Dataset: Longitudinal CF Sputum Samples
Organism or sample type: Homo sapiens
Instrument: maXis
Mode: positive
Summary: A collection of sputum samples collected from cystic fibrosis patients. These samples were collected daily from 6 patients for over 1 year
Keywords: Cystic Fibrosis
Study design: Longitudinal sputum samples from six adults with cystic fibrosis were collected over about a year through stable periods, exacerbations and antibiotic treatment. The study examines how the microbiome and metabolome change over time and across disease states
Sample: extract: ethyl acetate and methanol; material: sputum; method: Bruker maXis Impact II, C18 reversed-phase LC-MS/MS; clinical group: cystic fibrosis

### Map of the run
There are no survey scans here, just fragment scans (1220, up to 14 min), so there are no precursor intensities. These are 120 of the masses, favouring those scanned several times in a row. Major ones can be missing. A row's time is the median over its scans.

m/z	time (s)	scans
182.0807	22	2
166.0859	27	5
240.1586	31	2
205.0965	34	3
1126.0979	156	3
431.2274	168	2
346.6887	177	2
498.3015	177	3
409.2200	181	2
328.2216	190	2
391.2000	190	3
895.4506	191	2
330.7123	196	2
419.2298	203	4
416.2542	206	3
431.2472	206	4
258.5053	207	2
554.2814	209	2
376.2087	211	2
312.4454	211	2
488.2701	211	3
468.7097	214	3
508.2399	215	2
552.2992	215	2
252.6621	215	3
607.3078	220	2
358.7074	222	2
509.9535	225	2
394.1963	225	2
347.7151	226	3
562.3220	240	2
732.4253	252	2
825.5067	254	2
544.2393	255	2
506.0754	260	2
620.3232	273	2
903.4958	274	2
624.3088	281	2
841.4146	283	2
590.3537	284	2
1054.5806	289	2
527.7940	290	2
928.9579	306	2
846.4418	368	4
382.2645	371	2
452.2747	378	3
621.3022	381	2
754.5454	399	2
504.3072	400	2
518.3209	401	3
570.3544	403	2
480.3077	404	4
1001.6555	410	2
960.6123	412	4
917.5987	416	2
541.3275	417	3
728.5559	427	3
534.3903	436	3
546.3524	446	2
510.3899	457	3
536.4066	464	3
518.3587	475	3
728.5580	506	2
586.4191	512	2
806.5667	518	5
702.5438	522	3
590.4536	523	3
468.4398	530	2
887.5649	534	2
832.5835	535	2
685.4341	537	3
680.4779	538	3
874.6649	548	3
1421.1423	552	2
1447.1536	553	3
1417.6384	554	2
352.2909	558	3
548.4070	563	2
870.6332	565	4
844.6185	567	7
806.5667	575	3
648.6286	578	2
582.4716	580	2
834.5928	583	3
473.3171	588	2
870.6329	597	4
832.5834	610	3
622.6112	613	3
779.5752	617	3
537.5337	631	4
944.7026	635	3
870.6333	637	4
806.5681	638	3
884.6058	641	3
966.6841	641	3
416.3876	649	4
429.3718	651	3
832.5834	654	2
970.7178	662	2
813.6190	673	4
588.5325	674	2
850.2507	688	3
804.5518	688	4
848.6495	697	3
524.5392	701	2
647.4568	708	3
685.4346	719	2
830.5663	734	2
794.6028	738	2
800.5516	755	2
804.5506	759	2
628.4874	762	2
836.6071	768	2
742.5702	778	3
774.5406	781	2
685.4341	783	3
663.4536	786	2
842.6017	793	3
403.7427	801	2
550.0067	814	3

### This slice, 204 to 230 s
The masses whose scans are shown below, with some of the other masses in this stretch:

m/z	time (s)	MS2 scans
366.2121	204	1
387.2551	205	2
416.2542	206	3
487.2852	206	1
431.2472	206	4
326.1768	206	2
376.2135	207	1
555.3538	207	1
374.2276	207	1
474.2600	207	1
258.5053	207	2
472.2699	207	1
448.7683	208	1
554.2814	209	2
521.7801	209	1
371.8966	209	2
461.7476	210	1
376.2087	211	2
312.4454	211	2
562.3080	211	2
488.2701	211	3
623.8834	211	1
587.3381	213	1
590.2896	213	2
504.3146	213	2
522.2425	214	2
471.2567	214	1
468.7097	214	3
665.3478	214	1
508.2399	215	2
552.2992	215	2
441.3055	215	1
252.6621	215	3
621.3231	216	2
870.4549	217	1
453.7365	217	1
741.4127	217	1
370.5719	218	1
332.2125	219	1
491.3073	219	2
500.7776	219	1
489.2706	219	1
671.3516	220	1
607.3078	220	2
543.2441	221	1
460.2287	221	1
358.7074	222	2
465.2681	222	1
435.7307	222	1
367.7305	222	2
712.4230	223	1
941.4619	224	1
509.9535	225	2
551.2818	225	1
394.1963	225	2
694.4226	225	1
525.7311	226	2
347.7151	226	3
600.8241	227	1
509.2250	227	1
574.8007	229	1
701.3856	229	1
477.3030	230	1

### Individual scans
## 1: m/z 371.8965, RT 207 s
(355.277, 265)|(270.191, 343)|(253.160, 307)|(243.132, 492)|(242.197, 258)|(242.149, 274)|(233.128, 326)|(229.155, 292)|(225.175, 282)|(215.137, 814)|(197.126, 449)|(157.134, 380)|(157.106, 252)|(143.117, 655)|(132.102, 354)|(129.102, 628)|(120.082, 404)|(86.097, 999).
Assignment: By mass alone: 129.102 C6H13N2O+. No formula scored well. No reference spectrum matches.

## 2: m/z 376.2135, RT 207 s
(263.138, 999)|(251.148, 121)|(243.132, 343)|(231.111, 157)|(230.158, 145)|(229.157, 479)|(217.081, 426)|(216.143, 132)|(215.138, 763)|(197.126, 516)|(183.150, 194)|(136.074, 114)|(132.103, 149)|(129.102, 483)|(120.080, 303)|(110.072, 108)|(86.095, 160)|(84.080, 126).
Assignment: By mass alone: 129.102 C6H13N2O+, 120.080 C8H10N+. Possible markers: 120.080 (phenylalanine immonium). No formula scored well. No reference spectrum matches.

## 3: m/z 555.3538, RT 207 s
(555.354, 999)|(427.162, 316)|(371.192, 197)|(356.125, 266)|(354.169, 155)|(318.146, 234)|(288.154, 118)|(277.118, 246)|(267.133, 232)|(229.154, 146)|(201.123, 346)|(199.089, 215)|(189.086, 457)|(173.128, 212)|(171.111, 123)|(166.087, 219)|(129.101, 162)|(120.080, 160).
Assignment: By mass alone: 173.128 C8H17N2O2+, 120.080 C8H10N+. Possible markers: 120.080 (phenylalanine immonium). No formula scored well. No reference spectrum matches.

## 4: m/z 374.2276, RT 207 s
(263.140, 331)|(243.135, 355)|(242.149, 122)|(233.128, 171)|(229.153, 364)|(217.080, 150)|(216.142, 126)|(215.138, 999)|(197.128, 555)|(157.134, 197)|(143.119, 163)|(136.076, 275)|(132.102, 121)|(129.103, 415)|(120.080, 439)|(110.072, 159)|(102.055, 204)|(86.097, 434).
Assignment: Ion formula probably C17H32N3O6+. Estimated probability 0.79.
Assigned peaks: m/z 86.097 C5H12N+; m/z 102.055 C4H8NO2+; m/z 120.080 C8H10N+; m/z 132.102 C6H14NO2+; m/z 197.128 C10H17N2O2+; m/z 215.138 C10H19N2O3+; m/z 229.153 C11H21N2O3+; m/z 242.149 C11H20N3O3+; m/z 243.135 C14H17N3O+•
Possible structures for C17H31N3O6 [M+H]+ (probability): Glu-Ile-Leu, CCC(C)C(NC(=O)C(N)CCC(=O)O)C(=O)NC(CC(C)C)C(=O)O: 0.07; Leu-Glu-Leu, CC(C)CC(N)C(=O)NC(CCC(=O)O)C(=O)NC(CC(C)C)C(=O)O: 0.06; Ile-Glu-Ile, CCC(C)C(N)C(=O)NC(CCC(=O)O)C(=O)NC(C(=O)O)C(C)CC: 0.06; Leu-Glu-Ile, CCC(C)C(NC(=O)C(CCC(=O)O)NC(=O)C(N)CC(C)C)C(=O)O: 0.06; none of these: 0.75

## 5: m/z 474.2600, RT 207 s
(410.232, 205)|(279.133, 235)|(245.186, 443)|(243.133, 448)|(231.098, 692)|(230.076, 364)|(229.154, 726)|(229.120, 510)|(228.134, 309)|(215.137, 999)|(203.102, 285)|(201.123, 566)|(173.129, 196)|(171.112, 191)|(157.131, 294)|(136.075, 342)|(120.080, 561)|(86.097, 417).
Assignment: By mass alone: 171.112 C8H15N2O2+, 136.075 C8H10NO+, 120.080 C8H10N+. Possible markers: 136.075 (tyrosine immonium), 120.080 (phenylalanine immonium). No formula scored well. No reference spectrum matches.

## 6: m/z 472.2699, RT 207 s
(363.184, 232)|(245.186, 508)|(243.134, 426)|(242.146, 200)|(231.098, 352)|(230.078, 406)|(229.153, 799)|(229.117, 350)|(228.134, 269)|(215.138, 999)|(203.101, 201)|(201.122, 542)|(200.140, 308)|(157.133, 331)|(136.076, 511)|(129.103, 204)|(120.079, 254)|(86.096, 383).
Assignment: By mass alone: 157.133 C8H17N2O+, 136.076 C8H10NO+, 86.096 C5H12N+. Possible markers: 136.076 (tyrosine immonium), 86.096 (leucine or isoleucine immonium). No formula scored well. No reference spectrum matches.

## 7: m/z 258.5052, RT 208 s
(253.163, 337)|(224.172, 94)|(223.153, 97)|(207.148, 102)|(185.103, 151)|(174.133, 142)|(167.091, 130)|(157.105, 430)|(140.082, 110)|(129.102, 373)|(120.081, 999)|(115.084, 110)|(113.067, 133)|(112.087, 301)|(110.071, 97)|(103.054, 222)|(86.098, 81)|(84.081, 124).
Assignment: No formula scored well. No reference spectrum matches.

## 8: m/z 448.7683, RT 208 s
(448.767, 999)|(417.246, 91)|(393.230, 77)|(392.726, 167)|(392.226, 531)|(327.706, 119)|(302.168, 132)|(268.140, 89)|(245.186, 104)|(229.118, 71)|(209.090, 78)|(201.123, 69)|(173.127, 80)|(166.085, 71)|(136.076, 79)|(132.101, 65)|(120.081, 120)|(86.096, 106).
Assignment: By mass alone: 173.127 C8H17N2O2+, 120.081 C8H10N+, 86.096 C5H12N+. Possible markers: 120.081 (phenylalanine immonium), 86.096 (leucine or isoleucine immonium). No formula scored well. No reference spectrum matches.

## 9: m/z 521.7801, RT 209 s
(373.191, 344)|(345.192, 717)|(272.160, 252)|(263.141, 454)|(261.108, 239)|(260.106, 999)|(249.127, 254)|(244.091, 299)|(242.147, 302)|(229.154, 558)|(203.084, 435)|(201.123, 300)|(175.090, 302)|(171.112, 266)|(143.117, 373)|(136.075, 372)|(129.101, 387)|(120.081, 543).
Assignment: By mass alone: 171.112 C8H15N2O2+, 143.117 C7H15N2O+, 136.075 C8H10NO+, 129.101 C6H13N2O+. Possible markers: 136.075 (tyrosine immonium). No formula scored well. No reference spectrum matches.

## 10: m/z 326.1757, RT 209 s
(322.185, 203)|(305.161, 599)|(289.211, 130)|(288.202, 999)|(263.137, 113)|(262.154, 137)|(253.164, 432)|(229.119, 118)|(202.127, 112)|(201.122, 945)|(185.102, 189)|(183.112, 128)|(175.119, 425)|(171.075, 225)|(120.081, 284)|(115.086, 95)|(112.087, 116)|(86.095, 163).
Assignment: By mass alone: 115.086 C5H11N2O+. No formula scored well. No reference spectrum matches.

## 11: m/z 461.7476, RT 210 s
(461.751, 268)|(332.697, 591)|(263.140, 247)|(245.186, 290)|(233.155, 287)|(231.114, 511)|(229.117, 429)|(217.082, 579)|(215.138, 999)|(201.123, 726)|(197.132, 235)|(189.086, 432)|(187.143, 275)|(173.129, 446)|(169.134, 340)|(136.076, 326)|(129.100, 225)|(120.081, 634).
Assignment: No formula scored well. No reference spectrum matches.

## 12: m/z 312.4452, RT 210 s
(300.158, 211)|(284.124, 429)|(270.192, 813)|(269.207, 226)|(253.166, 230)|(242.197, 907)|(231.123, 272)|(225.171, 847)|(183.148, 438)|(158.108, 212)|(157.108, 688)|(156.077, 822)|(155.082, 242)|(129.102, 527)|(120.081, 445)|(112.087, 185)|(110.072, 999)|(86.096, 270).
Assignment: By mass alone: 112.087 C5H10N3+, 86.096 C5H12N+. Possible markers: 86.096 (leucine or isoleucine immonium). No formula scored well. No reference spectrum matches.

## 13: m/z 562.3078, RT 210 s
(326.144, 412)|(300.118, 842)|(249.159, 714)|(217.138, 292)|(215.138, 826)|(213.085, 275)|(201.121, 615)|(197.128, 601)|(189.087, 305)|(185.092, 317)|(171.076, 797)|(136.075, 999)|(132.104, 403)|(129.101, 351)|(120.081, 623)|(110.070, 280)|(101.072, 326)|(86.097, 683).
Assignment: Ion formula probably C24H44N5O10+. This scan alone may not settle the call. Estimated probability 0.68.
Assigned peaks: m/z 86.097 C5H12N+; m/z 110.070 C5H8N3+; m/z 120.081 C8H10N+; m/z 129.101 C6H13N2O+; m/z 136.075 C8H10NO+; m/z 171.076 C7H11N2O3+; m/z 185.092 C8H13N2O3+; m/z 189.087 C7H13N2O4+; m/z 197.128 C10H17N2O2+; m/z 215.138 C10H19N2O3+; m/z 249.159 C14H21N2O2+; m/z 300.118 C12H18N3O6+

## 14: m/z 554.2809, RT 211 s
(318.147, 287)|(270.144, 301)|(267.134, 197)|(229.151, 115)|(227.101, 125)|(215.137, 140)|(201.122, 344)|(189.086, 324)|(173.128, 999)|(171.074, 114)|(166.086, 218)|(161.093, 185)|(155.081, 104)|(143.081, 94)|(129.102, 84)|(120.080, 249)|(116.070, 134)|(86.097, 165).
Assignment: Ion C25H40N5O9+, likely [M+H]+ of C25H39N5O9; structure open. Estimated probability 0.84.
Assigned peaks: m/z 116.070 C5H10NO2+; m/z 120.080 C8H10N+; m/z 129.102 C6H13N2O+; m/z 143.081 C6H11N2O2+; m/z 155.081 C7H11N2O2+; m/z 166.086 C9H12NO2+; m/z 171.074 C5H9N5O2+•; m/z 173.128 C8H17N2O2+; m/z 189.086 C7H13N2O4+; m/z 201.122 C9H17N2O3+; m/z 227.101 C8H13N5O3+•; m/z 267.134 C13H19N2O4+; m/z 270.144 C12H20N3O4+
Possible structures for C25H39N5O9 [M+H]+ (probability): CC(C)CC(NC(=O)C(N)CO)C(=O)NC(CO)C(=O)NC(C(=O)NC(Cc1ccccc1)C(=O)O)C(C)O (in silico): 0.07; CCC(C)C(NC(=O)C(N)CO)C(=O)NC(CO)C(=O)NC(C(=O)NC(Cc1ccccc1)C(=O)O)C(C)O (in silico): 0.04; none of these: 0.89

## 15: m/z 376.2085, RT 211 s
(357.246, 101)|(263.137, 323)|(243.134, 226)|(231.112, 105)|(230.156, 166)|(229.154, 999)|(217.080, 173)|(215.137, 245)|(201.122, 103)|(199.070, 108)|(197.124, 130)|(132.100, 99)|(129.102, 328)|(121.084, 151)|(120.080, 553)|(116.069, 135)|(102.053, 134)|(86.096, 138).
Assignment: By mass alone: 129.102 C6H13N2O+, 120.080 C8H10N+, 86.096 C5H12N+. Possible markers: 120.080 (phenylalanine immonium). No formula scored well. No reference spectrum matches.

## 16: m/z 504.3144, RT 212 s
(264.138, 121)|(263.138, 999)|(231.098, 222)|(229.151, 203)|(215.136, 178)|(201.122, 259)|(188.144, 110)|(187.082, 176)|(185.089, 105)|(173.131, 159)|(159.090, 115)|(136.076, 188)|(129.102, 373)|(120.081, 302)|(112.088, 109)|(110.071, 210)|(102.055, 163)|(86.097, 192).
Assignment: By mass alone: 129.102 C6H13N2O+, 110.071 C5H8N3+. Possible markers: 110.071 (histidine immonium). No formula scored well. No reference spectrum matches.

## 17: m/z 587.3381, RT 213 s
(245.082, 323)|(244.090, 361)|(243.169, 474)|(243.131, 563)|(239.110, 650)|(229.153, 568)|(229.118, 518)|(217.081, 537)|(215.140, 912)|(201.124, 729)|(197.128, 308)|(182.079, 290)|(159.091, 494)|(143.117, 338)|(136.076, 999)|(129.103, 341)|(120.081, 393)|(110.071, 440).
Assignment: Ion formula probably C26H47N6O9+. This scan alone may not settle the call. Estimated probability 0.78.
Assigned peaks: m/z 110.071 C5H8N3+; m/z 120.081 C8H10N+; m/z 143.117 C7H15N2O+; m/z 159.091 C10H11N2+; m/z 182.079 C7H10N4O2+•; m/z 197.128 C10H17N2O2+; m/z 201.124 C9H17N2O3+; m/z 217.081 C8H13N2O5+; m/z 229.153 C11H21N2O3+; m/z 243.169 C12H23N2O3+; m/z 244.090 C7H12N6O4+•; m/z 245.082 C15H9N4+

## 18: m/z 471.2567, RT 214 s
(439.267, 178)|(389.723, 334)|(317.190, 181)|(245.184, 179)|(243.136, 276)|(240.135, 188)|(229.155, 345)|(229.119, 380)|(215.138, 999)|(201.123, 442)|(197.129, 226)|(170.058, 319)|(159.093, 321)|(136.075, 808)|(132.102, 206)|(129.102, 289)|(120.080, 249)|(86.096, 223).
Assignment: Ion formula probably C20H35N6O7+. The call may need more than this one scan. Estimated probability 0.51.
Assigned peaks: m/z 86.096 C5H12N+; m/z 120.080 C8H10N+; m/z 129.102 C6H13N2O+; m/z 132.102 C6H14NO2+; m/z 136.075 C8H10NO+; m/z 170.058 C9H6N4+•; m/z 201.123 C9H17N2O3+; m/z 215.138 C10H19N2O3+; m/z 229.119 C11H13N6+; m/z 229.155 C11H21N2O3+; m/z 240.135 C13H20O4+•; m/z 243.136 C14H17N3O+•

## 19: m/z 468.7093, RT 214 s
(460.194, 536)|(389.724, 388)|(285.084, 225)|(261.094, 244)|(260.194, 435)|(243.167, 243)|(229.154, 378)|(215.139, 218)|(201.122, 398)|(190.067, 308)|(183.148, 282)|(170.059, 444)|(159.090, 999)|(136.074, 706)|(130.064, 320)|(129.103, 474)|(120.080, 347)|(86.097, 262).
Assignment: By mass alone: 130.064 C9H8N+, 86.097 C5H12N+. Possible markers: 130.064 (indole methylene), 86.097 (leucine or isoleucine immonium). No formula scored well. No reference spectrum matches.

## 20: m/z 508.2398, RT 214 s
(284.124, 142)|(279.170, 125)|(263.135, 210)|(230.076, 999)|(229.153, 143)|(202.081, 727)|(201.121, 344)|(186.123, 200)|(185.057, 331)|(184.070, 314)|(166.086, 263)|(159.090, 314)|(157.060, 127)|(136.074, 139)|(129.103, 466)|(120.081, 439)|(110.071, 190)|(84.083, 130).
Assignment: By mass alone: 157.060 C6H9N2O3+, 120.081 C8H10N+, 110.071 C5H8N3+. Possible markers: 120.081 (phenylalanine immonium), 110.071 (histidine immonium). No formula scored well. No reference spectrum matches.

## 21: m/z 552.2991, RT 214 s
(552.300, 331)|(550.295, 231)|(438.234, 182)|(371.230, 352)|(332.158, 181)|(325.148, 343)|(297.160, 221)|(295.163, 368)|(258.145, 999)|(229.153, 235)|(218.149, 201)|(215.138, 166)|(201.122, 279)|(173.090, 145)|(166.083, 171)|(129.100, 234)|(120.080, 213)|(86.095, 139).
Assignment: Ion formula probably C26H42N5O8+. This scan alone may not settle the call. Estimated probability 0.53.
Assigned peaks: m/z 86.095 C5H12N+; m/z 120.080 C8H10N+; m/z 201.122 C9H17N2O3+; m/z 215.138 C10H19N2O3+; m/z 218.149 C9H20N3O3+; m/z 229.153 C11H21N2O3+; m/z 258.145 C11H20N3O4+; m/z 295.163 C13H21N5O3+•; m/z 438.234 C20H32N5O6+; m/z 552.300 C26H42N5O8+ precursor

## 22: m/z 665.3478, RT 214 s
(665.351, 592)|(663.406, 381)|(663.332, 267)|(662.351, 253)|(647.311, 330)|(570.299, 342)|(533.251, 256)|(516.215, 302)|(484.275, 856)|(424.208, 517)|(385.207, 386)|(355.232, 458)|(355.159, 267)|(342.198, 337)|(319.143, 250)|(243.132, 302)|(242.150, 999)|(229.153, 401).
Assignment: No formula scored well. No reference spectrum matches.

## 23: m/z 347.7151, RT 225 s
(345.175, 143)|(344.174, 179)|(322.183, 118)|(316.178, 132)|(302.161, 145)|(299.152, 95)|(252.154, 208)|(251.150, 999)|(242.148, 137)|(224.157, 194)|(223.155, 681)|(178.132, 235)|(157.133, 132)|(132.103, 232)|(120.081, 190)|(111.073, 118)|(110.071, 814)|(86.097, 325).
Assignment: By mass alone: 110.071 C5H8N3+. Possible markers: 110.071 (histidine immonium). No formula scored well. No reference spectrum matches.

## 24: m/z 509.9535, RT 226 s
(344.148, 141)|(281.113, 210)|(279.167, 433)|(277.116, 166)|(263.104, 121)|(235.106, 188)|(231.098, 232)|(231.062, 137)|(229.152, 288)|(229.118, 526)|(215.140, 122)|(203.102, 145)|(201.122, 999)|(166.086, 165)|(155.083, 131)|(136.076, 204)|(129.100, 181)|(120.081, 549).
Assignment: By mass alone: 166.086 C9H12NO2+. No formula scored well. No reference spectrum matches.

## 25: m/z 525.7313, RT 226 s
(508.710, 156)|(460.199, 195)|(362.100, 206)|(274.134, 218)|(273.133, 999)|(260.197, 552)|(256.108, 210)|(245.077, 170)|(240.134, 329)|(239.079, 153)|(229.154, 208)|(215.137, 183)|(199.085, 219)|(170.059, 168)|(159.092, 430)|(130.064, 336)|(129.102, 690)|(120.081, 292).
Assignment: By mass alone: 129.102 C6H13N2O+. No formula scored well. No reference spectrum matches.

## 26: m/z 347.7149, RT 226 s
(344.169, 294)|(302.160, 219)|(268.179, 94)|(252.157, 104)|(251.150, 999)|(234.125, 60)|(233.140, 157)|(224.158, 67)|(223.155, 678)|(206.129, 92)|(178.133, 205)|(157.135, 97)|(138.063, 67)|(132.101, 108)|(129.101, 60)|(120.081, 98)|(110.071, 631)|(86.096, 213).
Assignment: By mass alone: 132.101 C6H14NO2+, 129.101 C6H13N2O+, 110.071 C5H8N3+, 86.096 C5H12N+. Possible markers: 110.071 (histidine immonium), 86.096 (leucine or isoleucine immonium). No formula scored well. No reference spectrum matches.

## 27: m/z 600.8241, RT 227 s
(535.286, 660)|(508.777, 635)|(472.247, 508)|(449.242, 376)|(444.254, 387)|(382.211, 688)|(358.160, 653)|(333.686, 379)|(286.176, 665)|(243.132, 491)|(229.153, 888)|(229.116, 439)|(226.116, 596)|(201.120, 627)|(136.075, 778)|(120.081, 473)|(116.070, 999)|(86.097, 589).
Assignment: By mass alone: 136.075 C8H10NO+, 120.081 C8H10N+, 116.070 C5H10NO2+. Possible markers: 136.075 (tyrosine immonium), 120.081 (phenylalanine immonium). No formula scored well. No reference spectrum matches.

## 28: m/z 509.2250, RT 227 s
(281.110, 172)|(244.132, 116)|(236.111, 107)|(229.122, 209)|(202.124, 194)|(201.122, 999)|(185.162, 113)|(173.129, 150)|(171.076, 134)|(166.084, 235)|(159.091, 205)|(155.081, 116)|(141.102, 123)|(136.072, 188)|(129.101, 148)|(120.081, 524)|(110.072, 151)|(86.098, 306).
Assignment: By mass alone: 171.076 C7H11N2O3+, 159.091 C10H11N2+, 155.081 C7H11N2O2+, 141.102 C7H13N2O+, 129.101 C6H13N2O+, 120.081 C8H10N+. Possible markers: 159.091 (tryptophan immonium), 120.081 (phenylalanine immonium). No formula scored well. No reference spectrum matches.

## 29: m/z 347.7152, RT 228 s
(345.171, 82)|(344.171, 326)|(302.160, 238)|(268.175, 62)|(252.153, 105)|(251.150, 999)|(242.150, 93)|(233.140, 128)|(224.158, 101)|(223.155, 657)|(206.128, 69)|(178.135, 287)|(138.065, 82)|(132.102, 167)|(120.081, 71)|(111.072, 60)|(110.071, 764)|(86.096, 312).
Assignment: By mass alone: 132.102 C6H14NO2+, 110.071 C5H8N3+, 86.096 C5H12N+. Possible markers: 110.071 (histidine immonium), 86.096 (leucine or isoleucine immonium). No formula scored well. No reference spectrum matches.

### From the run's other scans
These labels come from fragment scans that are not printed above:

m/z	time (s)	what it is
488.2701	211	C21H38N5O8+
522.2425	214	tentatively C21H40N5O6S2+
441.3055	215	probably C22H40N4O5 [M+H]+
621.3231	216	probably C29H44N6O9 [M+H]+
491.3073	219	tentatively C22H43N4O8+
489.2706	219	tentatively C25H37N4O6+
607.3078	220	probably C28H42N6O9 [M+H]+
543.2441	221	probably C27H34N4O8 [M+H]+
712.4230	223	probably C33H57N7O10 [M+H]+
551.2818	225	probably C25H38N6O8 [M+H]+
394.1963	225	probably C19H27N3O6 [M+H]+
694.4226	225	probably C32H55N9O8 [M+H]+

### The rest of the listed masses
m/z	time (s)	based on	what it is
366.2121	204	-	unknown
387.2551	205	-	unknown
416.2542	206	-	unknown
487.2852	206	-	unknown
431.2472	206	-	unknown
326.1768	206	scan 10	unknown
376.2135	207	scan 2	unknown
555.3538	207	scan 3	unknown
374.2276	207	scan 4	tentatively C17H32N3O6+
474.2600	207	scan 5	unknown
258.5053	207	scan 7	unknown
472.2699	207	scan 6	unknown
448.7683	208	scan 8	unknown
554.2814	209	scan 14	probably C25H39N5O9 [M+H]+
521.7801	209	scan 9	unknown
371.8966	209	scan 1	unknown
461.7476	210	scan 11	unknown
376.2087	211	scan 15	unknown
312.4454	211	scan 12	unknown
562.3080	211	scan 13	tentatively C24H44N5O10+
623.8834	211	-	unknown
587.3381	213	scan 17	tentatively C26H47N6O9+
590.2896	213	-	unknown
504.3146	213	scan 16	unknown
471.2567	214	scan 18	tentatively C20H35N6O7+
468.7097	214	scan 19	unknown
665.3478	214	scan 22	unknown
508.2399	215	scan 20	unknown
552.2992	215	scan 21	tentatively C26H42N5O8+
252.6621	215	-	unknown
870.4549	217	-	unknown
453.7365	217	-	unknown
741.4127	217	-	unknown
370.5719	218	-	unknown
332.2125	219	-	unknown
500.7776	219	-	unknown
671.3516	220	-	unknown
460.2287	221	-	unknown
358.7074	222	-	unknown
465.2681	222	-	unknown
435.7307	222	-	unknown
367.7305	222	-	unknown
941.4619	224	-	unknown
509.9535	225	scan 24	unknown
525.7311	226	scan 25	unknown
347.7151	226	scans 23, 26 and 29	unknown
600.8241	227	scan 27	unknown
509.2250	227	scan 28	unknown
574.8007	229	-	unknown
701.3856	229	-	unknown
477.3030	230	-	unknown